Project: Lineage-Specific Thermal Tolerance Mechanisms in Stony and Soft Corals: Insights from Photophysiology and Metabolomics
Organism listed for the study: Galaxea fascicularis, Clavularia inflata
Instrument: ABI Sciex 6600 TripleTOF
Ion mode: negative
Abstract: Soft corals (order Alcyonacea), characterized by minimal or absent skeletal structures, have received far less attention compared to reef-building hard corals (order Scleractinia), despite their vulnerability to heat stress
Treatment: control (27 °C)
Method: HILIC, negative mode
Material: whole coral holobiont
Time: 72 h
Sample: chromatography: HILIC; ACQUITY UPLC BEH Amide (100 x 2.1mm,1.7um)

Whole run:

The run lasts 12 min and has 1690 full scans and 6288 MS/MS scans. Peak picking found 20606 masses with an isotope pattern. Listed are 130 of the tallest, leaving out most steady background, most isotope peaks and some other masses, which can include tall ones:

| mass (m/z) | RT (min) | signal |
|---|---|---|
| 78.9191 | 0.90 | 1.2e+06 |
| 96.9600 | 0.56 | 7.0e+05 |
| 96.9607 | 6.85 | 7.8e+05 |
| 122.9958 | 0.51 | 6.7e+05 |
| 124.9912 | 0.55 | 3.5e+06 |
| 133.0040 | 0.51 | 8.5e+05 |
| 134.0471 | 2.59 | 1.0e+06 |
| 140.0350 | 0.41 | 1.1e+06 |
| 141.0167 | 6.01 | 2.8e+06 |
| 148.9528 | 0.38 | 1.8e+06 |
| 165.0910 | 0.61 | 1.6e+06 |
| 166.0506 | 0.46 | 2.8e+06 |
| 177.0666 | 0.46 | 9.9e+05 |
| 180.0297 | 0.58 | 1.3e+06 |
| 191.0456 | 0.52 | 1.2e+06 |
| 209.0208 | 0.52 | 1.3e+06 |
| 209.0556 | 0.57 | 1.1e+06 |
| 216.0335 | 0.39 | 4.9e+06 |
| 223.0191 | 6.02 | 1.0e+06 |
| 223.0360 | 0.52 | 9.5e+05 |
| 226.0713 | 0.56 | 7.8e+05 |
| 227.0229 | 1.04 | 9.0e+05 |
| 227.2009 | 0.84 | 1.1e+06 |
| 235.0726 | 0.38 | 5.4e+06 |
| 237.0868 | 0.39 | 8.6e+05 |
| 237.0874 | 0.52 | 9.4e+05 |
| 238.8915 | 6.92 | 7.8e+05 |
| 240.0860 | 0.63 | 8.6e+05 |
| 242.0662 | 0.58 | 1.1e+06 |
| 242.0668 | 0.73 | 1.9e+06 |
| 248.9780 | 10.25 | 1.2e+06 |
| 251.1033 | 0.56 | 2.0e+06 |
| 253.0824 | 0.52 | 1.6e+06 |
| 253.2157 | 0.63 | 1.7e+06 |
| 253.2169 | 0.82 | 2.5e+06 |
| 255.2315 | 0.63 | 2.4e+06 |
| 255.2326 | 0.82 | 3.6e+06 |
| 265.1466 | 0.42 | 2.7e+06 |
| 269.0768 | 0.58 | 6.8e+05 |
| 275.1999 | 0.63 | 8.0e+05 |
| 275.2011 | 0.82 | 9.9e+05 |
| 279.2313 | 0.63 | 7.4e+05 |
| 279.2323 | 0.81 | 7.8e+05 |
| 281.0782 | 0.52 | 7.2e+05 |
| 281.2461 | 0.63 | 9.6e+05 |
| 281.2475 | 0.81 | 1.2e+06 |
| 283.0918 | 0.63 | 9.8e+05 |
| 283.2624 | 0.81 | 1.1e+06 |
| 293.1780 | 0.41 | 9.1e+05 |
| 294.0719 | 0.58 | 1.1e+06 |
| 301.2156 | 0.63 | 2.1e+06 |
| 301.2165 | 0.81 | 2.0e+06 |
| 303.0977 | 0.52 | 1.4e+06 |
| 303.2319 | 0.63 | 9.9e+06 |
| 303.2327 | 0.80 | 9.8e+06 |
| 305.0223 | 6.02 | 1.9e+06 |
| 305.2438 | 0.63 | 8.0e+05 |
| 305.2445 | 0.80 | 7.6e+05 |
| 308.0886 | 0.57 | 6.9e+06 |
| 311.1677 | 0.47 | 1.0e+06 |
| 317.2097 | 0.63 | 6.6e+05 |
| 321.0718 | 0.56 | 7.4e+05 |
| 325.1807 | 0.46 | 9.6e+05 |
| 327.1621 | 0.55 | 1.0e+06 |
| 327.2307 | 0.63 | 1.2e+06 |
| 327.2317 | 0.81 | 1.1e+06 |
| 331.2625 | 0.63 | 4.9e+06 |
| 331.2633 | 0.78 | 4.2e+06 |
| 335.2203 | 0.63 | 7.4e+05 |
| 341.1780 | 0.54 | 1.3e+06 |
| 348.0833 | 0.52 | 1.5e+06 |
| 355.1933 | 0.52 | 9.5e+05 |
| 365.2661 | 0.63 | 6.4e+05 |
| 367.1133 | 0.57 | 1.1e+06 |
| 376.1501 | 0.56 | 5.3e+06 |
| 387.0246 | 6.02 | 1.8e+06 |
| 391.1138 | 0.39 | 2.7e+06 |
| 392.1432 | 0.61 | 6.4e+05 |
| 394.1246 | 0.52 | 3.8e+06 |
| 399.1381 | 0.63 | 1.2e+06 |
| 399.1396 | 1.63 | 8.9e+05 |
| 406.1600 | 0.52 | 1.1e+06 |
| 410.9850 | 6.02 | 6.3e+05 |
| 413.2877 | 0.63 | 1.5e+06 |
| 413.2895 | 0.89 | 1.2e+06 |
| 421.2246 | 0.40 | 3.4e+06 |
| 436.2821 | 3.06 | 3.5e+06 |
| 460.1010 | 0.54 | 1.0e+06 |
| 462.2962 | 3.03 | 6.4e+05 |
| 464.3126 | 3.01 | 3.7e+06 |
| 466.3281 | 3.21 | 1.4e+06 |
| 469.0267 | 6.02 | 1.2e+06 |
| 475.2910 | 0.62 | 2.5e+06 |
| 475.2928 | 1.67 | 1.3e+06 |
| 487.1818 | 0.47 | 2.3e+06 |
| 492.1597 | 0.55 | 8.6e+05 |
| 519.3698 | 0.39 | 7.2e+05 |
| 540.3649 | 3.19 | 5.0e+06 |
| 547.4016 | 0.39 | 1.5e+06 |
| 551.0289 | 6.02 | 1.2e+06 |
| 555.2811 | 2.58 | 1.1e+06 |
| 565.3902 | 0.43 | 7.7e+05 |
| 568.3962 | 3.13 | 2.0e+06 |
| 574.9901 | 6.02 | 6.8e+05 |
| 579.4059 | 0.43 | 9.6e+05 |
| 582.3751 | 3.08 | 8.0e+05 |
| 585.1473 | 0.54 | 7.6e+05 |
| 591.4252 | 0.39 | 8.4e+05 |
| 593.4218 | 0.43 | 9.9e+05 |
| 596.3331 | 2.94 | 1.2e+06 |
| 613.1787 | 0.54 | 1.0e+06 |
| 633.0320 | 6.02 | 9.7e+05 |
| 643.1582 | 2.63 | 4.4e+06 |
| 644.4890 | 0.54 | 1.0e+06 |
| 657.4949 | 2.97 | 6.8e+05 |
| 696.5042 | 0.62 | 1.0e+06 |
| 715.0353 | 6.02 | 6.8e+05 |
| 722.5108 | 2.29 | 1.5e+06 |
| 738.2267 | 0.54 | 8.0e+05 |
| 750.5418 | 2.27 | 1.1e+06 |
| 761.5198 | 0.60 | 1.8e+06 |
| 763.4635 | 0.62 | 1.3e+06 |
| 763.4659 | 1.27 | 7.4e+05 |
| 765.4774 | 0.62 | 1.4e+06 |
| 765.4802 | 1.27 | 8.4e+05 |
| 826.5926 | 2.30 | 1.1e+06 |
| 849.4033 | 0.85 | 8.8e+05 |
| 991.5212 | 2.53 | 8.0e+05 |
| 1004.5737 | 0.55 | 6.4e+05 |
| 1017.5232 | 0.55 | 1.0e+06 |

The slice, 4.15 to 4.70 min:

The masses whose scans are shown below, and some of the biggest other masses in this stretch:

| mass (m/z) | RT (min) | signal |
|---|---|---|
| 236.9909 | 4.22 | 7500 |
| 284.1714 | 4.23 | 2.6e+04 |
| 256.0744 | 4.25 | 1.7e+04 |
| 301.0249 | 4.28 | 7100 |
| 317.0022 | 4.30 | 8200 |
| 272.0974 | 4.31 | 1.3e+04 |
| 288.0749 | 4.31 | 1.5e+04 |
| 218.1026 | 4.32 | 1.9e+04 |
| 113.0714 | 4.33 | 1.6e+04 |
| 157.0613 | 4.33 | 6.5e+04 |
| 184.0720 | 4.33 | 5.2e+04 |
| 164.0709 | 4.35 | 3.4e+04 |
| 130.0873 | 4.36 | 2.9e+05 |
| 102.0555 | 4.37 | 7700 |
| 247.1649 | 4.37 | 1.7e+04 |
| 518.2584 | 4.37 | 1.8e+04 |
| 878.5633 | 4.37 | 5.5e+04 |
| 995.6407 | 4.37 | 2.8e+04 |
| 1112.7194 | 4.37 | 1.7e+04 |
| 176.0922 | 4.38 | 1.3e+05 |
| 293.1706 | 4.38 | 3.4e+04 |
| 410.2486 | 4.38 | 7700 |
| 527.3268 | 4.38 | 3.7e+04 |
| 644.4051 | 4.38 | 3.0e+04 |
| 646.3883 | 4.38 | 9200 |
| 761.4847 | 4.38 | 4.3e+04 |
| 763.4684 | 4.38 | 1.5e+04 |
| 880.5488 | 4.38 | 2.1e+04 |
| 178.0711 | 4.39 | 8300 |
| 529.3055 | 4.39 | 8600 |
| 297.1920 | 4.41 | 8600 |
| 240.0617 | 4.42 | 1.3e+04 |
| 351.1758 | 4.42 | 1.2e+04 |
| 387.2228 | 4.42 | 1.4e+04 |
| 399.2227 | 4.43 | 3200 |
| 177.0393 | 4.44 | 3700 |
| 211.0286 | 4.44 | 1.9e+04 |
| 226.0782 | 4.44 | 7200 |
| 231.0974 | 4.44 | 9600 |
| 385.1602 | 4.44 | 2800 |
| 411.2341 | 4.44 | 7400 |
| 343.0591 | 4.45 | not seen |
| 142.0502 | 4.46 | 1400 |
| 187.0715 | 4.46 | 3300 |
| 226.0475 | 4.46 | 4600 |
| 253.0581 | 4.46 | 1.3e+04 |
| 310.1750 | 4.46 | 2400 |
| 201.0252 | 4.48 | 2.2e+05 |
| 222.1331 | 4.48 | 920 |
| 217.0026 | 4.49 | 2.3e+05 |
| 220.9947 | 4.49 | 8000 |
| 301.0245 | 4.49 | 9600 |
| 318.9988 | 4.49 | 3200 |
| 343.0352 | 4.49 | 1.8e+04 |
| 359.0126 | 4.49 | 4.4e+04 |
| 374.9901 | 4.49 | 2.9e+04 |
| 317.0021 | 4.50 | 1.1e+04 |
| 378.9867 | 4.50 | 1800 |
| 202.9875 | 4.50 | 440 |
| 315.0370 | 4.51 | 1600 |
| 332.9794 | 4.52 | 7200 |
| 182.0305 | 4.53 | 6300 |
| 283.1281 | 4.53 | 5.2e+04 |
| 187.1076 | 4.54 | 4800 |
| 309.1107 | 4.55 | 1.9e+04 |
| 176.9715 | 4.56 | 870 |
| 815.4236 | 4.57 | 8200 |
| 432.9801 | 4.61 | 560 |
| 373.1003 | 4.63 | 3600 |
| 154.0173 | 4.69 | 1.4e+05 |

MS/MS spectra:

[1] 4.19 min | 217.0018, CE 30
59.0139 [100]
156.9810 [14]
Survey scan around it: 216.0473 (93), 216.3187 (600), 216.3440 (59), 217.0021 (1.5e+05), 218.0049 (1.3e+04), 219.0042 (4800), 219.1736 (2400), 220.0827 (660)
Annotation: Mass differences fit C2H4O2 to 156.9810. Small ions: 59.0139 C2H3O2-. Candidate ion formulas, none certain: C4H11O6P2- 0.30; C5H5N4O4S- 0.11.

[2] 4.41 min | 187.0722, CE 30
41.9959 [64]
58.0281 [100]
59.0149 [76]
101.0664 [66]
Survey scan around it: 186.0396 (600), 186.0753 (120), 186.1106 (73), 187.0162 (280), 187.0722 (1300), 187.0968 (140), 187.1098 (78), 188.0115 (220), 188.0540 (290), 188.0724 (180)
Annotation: Ion formula C7H11N2O4-; adduct and structure open. (p = 1.00).
Assigned peaks: 58.0281 C2H4NO- loss of C5H7NO3; 59.0149 C2H3O2- loss of C5H8N2O2

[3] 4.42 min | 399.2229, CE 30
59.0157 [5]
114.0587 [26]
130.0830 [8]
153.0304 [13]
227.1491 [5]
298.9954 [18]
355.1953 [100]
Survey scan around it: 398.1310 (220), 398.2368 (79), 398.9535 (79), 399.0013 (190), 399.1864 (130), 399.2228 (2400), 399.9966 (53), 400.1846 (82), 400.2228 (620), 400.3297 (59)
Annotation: C18H31N4O6-; most likely C18H32N4O6 as [M-H]-. No structure assigned. (p = 0.91). Likely class: Polypeptides. A better scan would help confirm this.
Assigned peaks: 153.0304 C6H5N2O3-; 227.1491 C10H19N4O2- loss of C8H12O4; 355.1953 C16H27N4O5- loss of C2H4O

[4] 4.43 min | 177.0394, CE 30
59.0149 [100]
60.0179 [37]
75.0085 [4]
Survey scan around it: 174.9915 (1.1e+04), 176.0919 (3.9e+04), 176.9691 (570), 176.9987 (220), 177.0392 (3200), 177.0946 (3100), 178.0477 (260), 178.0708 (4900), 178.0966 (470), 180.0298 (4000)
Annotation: Ion formula probably C6H9O6-. (p = 0.68) The spectrum may be mixed.
Assigned peaks: 59.0149 C2H3O2- loss of C4H6O4

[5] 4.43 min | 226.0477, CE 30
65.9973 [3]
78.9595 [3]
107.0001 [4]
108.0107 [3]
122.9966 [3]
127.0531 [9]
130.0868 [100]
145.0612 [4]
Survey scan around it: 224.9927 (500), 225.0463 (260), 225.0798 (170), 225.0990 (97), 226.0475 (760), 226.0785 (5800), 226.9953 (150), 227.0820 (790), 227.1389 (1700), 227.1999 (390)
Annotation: Candidate ion formulas, none certain: C6H13NO6P- 0.65. Top candidate: [M-H]- of C6H14NO6P. If C6H13NO6P-: peaks explained: 130.0868 C6H12NO2-, 127.0531 C3H12O3P-. The spectrum may be mixed.

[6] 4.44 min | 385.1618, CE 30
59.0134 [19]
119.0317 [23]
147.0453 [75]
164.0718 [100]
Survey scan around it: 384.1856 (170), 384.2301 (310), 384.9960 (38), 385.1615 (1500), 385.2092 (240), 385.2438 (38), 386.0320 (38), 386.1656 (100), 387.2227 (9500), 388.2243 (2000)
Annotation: Ion formula probably C17H25N2O8-. (p = 0.59).
Assigned peaks: 59.0134 C2H3O2-; 147.0453 C9H7O2-; 164.0718 C9H10NO2-

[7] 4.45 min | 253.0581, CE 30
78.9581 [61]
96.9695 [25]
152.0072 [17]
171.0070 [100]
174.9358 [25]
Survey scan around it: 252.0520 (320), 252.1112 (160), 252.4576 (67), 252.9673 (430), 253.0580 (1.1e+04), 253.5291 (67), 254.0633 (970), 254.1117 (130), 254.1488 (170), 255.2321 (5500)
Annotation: Candidate ion formulas, none certain: C7H14N2O6P- 0.40.

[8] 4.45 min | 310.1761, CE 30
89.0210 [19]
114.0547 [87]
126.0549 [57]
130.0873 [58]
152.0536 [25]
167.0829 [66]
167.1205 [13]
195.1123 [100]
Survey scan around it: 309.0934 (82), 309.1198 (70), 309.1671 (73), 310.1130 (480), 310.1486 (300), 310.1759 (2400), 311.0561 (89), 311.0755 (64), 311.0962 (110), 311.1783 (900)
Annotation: [M-H]- of C15H25N3O4; probably Val-pro-pro, CC(C)C(N)C(=O)N1CCCC1C(=O)N1CCCC1C(=O)O or a near isomer. (p = 0.72).
Assigned peaks: 114.0547 C5H8NO2- loss of C10H16N2O2; 126.0549 C6H8NO2- loss of C9H16N2O2; 130.0873 C6H12NO2- loss of C9H12N2O2; 167.0829 C8H11N2O2- loss of C7H13NO2; 167.1205 C9H15N2O- loss of C6H9NO3; 195.1123 C10H15N2O2- loss of C5H9NO2

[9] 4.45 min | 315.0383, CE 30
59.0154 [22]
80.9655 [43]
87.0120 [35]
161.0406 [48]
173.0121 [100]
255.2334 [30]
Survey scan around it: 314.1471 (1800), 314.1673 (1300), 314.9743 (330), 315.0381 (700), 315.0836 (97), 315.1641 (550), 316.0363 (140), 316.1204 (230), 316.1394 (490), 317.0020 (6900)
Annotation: Small ions: 59.0154 C2H3O2-. Candidate ion formulas, none certain: C10H11N4O6S- 0.36. The spectrum may be mixed.

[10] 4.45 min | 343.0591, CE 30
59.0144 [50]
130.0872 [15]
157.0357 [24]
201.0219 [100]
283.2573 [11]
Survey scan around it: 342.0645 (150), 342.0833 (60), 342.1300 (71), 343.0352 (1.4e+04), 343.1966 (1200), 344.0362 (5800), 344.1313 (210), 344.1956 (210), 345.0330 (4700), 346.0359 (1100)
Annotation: Small ions: 59.0144 C2H3O2-. Candidate ion formulas, none certain: C13H15N2O7S- 0.28.

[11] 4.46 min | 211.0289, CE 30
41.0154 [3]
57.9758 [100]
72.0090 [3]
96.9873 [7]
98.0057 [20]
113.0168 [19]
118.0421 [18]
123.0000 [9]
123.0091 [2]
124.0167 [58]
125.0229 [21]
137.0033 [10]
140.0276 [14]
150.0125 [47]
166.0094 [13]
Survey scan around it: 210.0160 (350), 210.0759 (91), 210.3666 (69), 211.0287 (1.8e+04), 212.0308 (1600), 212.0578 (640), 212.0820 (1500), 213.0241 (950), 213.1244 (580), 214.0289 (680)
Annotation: C7H7N4O2S-; most likely C7H8N4O2S as [M-H]-. No structure assigned. (p = 0.86).
Assigned peaks: 57.9758 CNS- loss of C6H7N3O2; 96.9873 C3HN2S- loss of C4H6N2O2; 98.0057 C4H4NS- loss of C3H3N3O2; 113.0168 C4H5N2S- loss of C3H2N2O2; 118.0421 C6H4N3- loss of CH3NO2S; 140.0276 C5H6N3S- loss of C2HNO2; 150.0125 C6H4N3S- loss of CH3NO2; 166.0094 C6H4N3OS- loss of CH3NO

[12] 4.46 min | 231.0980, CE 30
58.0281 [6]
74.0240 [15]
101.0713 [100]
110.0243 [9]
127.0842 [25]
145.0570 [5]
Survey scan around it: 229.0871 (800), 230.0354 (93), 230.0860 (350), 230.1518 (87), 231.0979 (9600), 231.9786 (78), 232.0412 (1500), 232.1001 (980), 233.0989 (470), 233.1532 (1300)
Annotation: Ion formula probably C9H15N2O5-. (p = 0.69). Likely class: Carboxylic acids and derivatives.
Assigned peaks: 58.0281 C2H4NO- loss of C7H11NO4; 74.0240 C2H4NO2- loss of C7H11NO3; 101.0713 C4H9N2O- loss of C5H6O4; 110.0243 C5H4NO2- loss of C4H11NO3

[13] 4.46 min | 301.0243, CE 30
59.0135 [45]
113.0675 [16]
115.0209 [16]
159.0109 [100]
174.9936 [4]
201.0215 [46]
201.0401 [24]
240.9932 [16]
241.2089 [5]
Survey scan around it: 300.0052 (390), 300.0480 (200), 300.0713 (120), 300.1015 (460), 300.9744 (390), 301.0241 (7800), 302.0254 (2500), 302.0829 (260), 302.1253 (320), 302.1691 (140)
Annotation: Small ions: 59.0135 C2H3O2-.

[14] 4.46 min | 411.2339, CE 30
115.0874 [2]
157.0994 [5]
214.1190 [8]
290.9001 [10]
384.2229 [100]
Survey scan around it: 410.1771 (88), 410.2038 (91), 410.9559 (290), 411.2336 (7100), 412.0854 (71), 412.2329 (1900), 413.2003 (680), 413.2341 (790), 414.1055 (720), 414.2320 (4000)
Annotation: Mass differences fit HCN to 384.2229. Candidate ion formulas, none certain: C17H35N2O9- 0.14.

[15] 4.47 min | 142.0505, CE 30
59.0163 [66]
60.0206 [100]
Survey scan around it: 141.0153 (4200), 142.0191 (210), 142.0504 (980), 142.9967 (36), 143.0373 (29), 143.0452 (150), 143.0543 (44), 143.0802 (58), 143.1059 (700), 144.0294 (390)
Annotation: C6H8NO3-; most likely C6H9NO3 as [M-H]-. No structure assigned. (p = 0.74)

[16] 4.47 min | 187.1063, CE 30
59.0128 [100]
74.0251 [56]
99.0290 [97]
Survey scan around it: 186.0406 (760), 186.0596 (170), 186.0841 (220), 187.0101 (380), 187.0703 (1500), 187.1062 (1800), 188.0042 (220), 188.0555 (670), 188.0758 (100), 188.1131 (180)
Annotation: C8H15N2O3-; most likely C8H16N2O3 as [M-H]-. No structure assigned. (p = 0.87) Likely class: Carboxylic acids and derivatives. A better scan would help confirm this. The spectrum may be mixed.
Assigned peaks: 59.0128 C2H3O2- loss of C6H12N2O; 74.0251 C2H4NO2- loss of C6H11NO
Candidates for C8H16N2O3 [M-H]-, with the chance of each: Gly-Ile, CCC(C)C(NC(=O)CN)C(=O)O: 0.34; Gly-Leu, CC(C)CC(NC(=O)CN)C(=O)O: 0.09; other: 0.57

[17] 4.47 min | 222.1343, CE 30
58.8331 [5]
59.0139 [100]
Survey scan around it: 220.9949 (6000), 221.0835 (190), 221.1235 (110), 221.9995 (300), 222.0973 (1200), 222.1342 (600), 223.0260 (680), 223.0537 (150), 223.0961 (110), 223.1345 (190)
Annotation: Ion formula C9H20NO5-; adduct and structure open. (p = 0.96) The spectrum may be mixed.
Assigned peaks: 59.0139 C2H3O2- loss of C7H17NO3

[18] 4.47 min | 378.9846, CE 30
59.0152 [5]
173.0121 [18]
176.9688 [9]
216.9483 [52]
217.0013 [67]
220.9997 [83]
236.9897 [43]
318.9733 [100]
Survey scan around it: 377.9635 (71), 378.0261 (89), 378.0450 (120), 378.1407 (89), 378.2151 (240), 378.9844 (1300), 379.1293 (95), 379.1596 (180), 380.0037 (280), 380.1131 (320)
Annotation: Small ions: 59.0152 C2H3O2-. Candidate ion formulas, none certain: C8H13O13P2- 0.26.

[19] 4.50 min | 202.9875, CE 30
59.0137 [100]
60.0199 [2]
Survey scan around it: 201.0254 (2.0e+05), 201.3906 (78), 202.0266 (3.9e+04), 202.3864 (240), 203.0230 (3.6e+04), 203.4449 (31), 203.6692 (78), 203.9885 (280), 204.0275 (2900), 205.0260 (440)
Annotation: Small ions: 59.0137 C2H3O2-. The spectrum may be mixed.

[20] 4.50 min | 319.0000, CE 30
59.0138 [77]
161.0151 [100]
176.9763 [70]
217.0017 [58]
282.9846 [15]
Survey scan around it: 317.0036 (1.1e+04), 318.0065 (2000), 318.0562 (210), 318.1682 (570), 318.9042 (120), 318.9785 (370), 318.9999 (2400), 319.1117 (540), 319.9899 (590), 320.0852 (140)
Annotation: Small ions: 59.0138 C2H3O2-. Candidate ion formulas, none certain: C8H9N4O6P2- 0.16.

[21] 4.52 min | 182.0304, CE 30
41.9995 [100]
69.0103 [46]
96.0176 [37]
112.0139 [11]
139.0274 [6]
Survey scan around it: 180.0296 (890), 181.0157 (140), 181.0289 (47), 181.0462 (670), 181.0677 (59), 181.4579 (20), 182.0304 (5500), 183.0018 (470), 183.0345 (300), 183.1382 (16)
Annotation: C5H4N5O3-; most likely C5H5N5O3 as [M-H]-. No structure assigned. (p = 0.99).
Assigned peaks: 41.9995 CNO- loss of C4H4N4O2; 69.0103 C2HN2O- loss of C3H3N3O2; 112.0139 C3H2N3O2- loss of C2H2N2O; 139.0274 C4H3N4O2- loss of HNCO
Candidates for C5H5N5O3 [M-H]-, with the chance of each: Spiroiminodihydantoin, NC1=NC2(NC(=O)NC2=O)C(=O)N1: 0.23; 5-amino-3,7-dihydropurine-2,6,8-trione, NC12NC(=O)N=C1NC(=O)NC2=O: 0.12; 2-amino-4-hydroxy-1,9-dihydropurine-6,8-dione, NC1=NC2(O)NC(=O)N=C2C(=O)N1: 0.05; other: 0.60

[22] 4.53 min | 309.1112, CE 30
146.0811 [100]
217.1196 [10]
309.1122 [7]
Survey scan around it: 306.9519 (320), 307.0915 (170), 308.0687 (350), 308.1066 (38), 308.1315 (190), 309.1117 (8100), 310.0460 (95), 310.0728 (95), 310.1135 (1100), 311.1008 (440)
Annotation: C11H21N2O6S-; most likely C11H22N2O6S as [M-H]-. No structure assigned. (p = 0.99). Likely class: Carboxylic acids and derivatives.
Assigned peaks: 146.0811 C6H12NO3- loss of C5H9NO3S; 217.1196 C9H17N2O4- loss of C2H4O2S; 309.1122 precursor
Candidates for C11H22N2O6S [M-H]-, with the chance of each: CC(C)(CO)C(O)C(=O)NCCC(=O)NCCS(=O)O (in silico): 0.23; other: 0.77

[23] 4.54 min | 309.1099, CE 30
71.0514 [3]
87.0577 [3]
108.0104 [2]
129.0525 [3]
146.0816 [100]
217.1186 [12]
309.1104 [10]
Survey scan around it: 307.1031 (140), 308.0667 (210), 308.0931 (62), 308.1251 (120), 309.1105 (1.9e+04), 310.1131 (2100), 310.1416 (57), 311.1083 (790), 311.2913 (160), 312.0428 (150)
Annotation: C11H21N2O6S-; most likely C11H22N2O6S as [M-H]-. No structure assigned. (p = 0.99). Likely class: Carboxylic acids and derivatives.
Assigned peaks: 146.0816 C6H12NO3- loss of C5H9NO3S; 217.1186 C9H17N2O4- loss of C2H4O2S; 309.1104 precursor
Candidates for C11H22N2O6S [M-H]-, with the chance of each: CC(C)(CO)C(O)C(=O)NCCC(=O)NCCS(=O)O (in silico): 0.23; other: 0.77

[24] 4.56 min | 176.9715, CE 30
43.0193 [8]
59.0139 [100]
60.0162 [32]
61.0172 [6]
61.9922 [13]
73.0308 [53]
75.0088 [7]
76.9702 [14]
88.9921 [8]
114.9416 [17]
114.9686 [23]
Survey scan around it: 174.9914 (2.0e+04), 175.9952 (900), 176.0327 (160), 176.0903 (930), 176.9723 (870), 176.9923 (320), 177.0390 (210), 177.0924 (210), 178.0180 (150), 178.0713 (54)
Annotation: No annotation.

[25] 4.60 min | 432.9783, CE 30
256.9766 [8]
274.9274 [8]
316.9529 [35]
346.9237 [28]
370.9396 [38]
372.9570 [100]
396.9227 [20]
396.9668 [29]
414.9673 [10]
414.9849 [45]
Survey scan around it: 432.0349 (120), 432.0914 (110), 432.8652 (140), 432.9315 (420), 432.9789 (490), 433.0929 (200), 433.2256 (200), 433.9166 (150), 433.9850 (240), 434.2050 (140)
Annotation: Mass differences fit C2H4O2 to 372.9570. The spectrum may be mixed.

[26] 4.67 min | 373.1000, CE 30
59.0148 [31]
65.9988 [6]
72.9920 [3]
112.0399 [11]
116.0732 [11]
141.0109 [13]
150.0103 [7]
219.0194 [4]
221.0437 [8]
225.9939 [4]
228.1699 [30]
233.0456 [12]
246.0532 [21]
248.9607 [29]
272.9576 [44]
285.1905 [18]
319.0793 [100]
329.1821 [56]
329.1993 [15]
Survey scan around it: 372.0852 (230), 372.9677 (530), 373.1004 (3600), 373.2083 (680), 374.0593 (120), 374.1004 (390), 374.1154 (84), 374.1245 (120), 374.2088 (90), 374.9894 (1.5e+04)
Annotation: Small ions: 116.0732 C5H10NO2-, 59.0148 C2H3O2-.

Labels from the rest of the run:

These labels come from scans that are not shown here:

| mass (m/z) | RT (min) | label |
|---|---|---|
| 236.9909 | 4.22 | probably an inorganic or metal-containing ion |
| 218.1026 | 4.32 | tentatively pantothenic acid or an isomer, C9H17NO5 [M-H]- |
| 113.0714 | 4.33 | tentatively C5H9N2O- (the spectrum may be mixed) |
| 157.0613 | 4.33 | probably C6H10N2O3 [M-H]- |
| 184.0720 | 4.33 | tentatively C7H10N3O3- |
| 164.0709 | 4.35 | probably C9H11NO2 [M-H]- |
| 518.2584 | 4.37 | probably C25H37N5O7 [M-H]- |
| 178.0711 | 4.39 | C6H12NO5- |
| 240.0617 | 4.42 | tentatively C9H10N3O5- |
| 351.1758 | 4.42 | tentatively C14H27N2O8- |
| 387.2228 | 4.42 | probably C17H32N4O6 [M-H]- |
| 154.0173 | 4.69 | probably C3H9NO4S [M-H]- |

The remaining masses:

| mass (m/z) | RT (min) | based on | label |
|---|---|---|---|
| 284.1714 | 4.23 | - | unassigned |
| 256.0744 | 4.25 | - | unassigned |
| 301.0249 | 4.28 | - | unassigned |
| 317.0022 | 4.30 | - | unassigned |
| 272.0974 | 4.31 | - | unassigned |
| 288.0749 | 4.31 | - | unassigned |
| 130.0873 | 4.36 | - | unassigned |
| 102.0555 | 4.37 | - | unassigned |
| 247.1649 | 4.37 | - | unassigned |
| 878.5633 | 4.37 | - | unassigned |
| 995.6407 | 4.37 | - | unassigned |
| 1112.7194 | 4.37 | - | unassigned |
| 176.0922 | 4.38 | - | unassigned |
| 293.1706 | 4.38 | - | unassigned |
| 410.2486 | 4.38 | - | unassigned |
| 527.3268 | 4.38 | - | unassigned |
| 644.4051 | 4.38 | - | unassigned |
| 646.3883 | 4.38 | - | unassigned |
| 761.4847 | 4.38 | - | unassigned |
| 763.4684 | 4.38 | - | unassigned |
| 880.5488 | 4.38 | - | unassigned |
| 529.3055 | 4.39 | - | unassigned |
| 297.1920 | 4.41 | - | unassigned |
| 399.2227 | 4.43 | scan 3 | probably C18H32N4O6 [M-H]- |
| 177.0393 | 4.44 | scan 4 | tentatively C6H9O6- (the spectrum may be mixed) |
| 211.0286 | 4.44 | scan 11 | probably C7H8N4O2S [M-H]- |
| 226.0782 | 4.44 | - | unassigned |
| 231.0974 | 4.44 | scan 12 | tentatively C9H15N2O5- |
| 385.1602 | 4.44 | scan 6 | tentatively C17H25N2O8- |
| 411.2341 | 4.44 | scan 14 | unassigned |
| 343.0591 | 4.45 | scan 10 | unassigned |
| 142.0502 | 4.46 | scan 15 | probably C6H9NO3 [M-H]- |
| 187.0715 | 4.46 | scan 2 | C7H11N2O4- |
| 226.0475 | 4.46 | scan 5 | unassigned |
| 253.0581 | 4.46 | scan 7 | unassigned |
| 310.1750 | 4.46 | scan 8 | likely Val-pro-pro or an isomer, C15H25N3O4 [M-H]- |
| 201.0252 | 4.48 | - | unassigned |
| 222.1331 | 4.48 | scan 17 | C9H20NO5- (the spectrum may be mixed) |
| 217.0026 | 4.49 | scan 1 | unassigned |
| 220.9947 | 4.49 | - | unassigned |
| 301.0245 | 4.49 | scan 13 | unassigned |
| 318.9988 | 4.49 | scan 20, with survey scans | probably an isotope peak of 317.0021 |
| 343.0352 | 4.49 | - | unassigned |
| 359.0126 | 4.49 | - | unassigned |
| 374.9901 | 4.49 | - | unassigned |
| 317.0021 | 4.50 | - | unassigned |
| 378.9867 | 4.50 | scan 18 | unassigned |
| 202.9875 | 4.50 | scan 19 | unassigned |
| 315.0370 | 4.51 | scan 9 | unassigned |
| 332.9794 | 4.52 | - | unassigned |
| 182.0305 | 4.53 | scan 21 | probably C5H5N5O3 [M-H]- |
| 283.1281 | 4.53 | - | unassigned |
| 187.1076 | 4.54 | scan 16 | probably C8H16N2O3 [M-H]- (the spectrum may be mixed) |
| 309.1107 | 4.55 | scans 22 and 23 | probably C11H22N2O6S [M-H]- |
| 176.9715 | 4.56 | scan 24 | unassigned |
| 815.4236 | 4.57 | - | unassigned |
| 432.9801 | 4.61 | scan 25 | unassigned |
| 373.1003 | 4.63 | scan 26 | unassigned |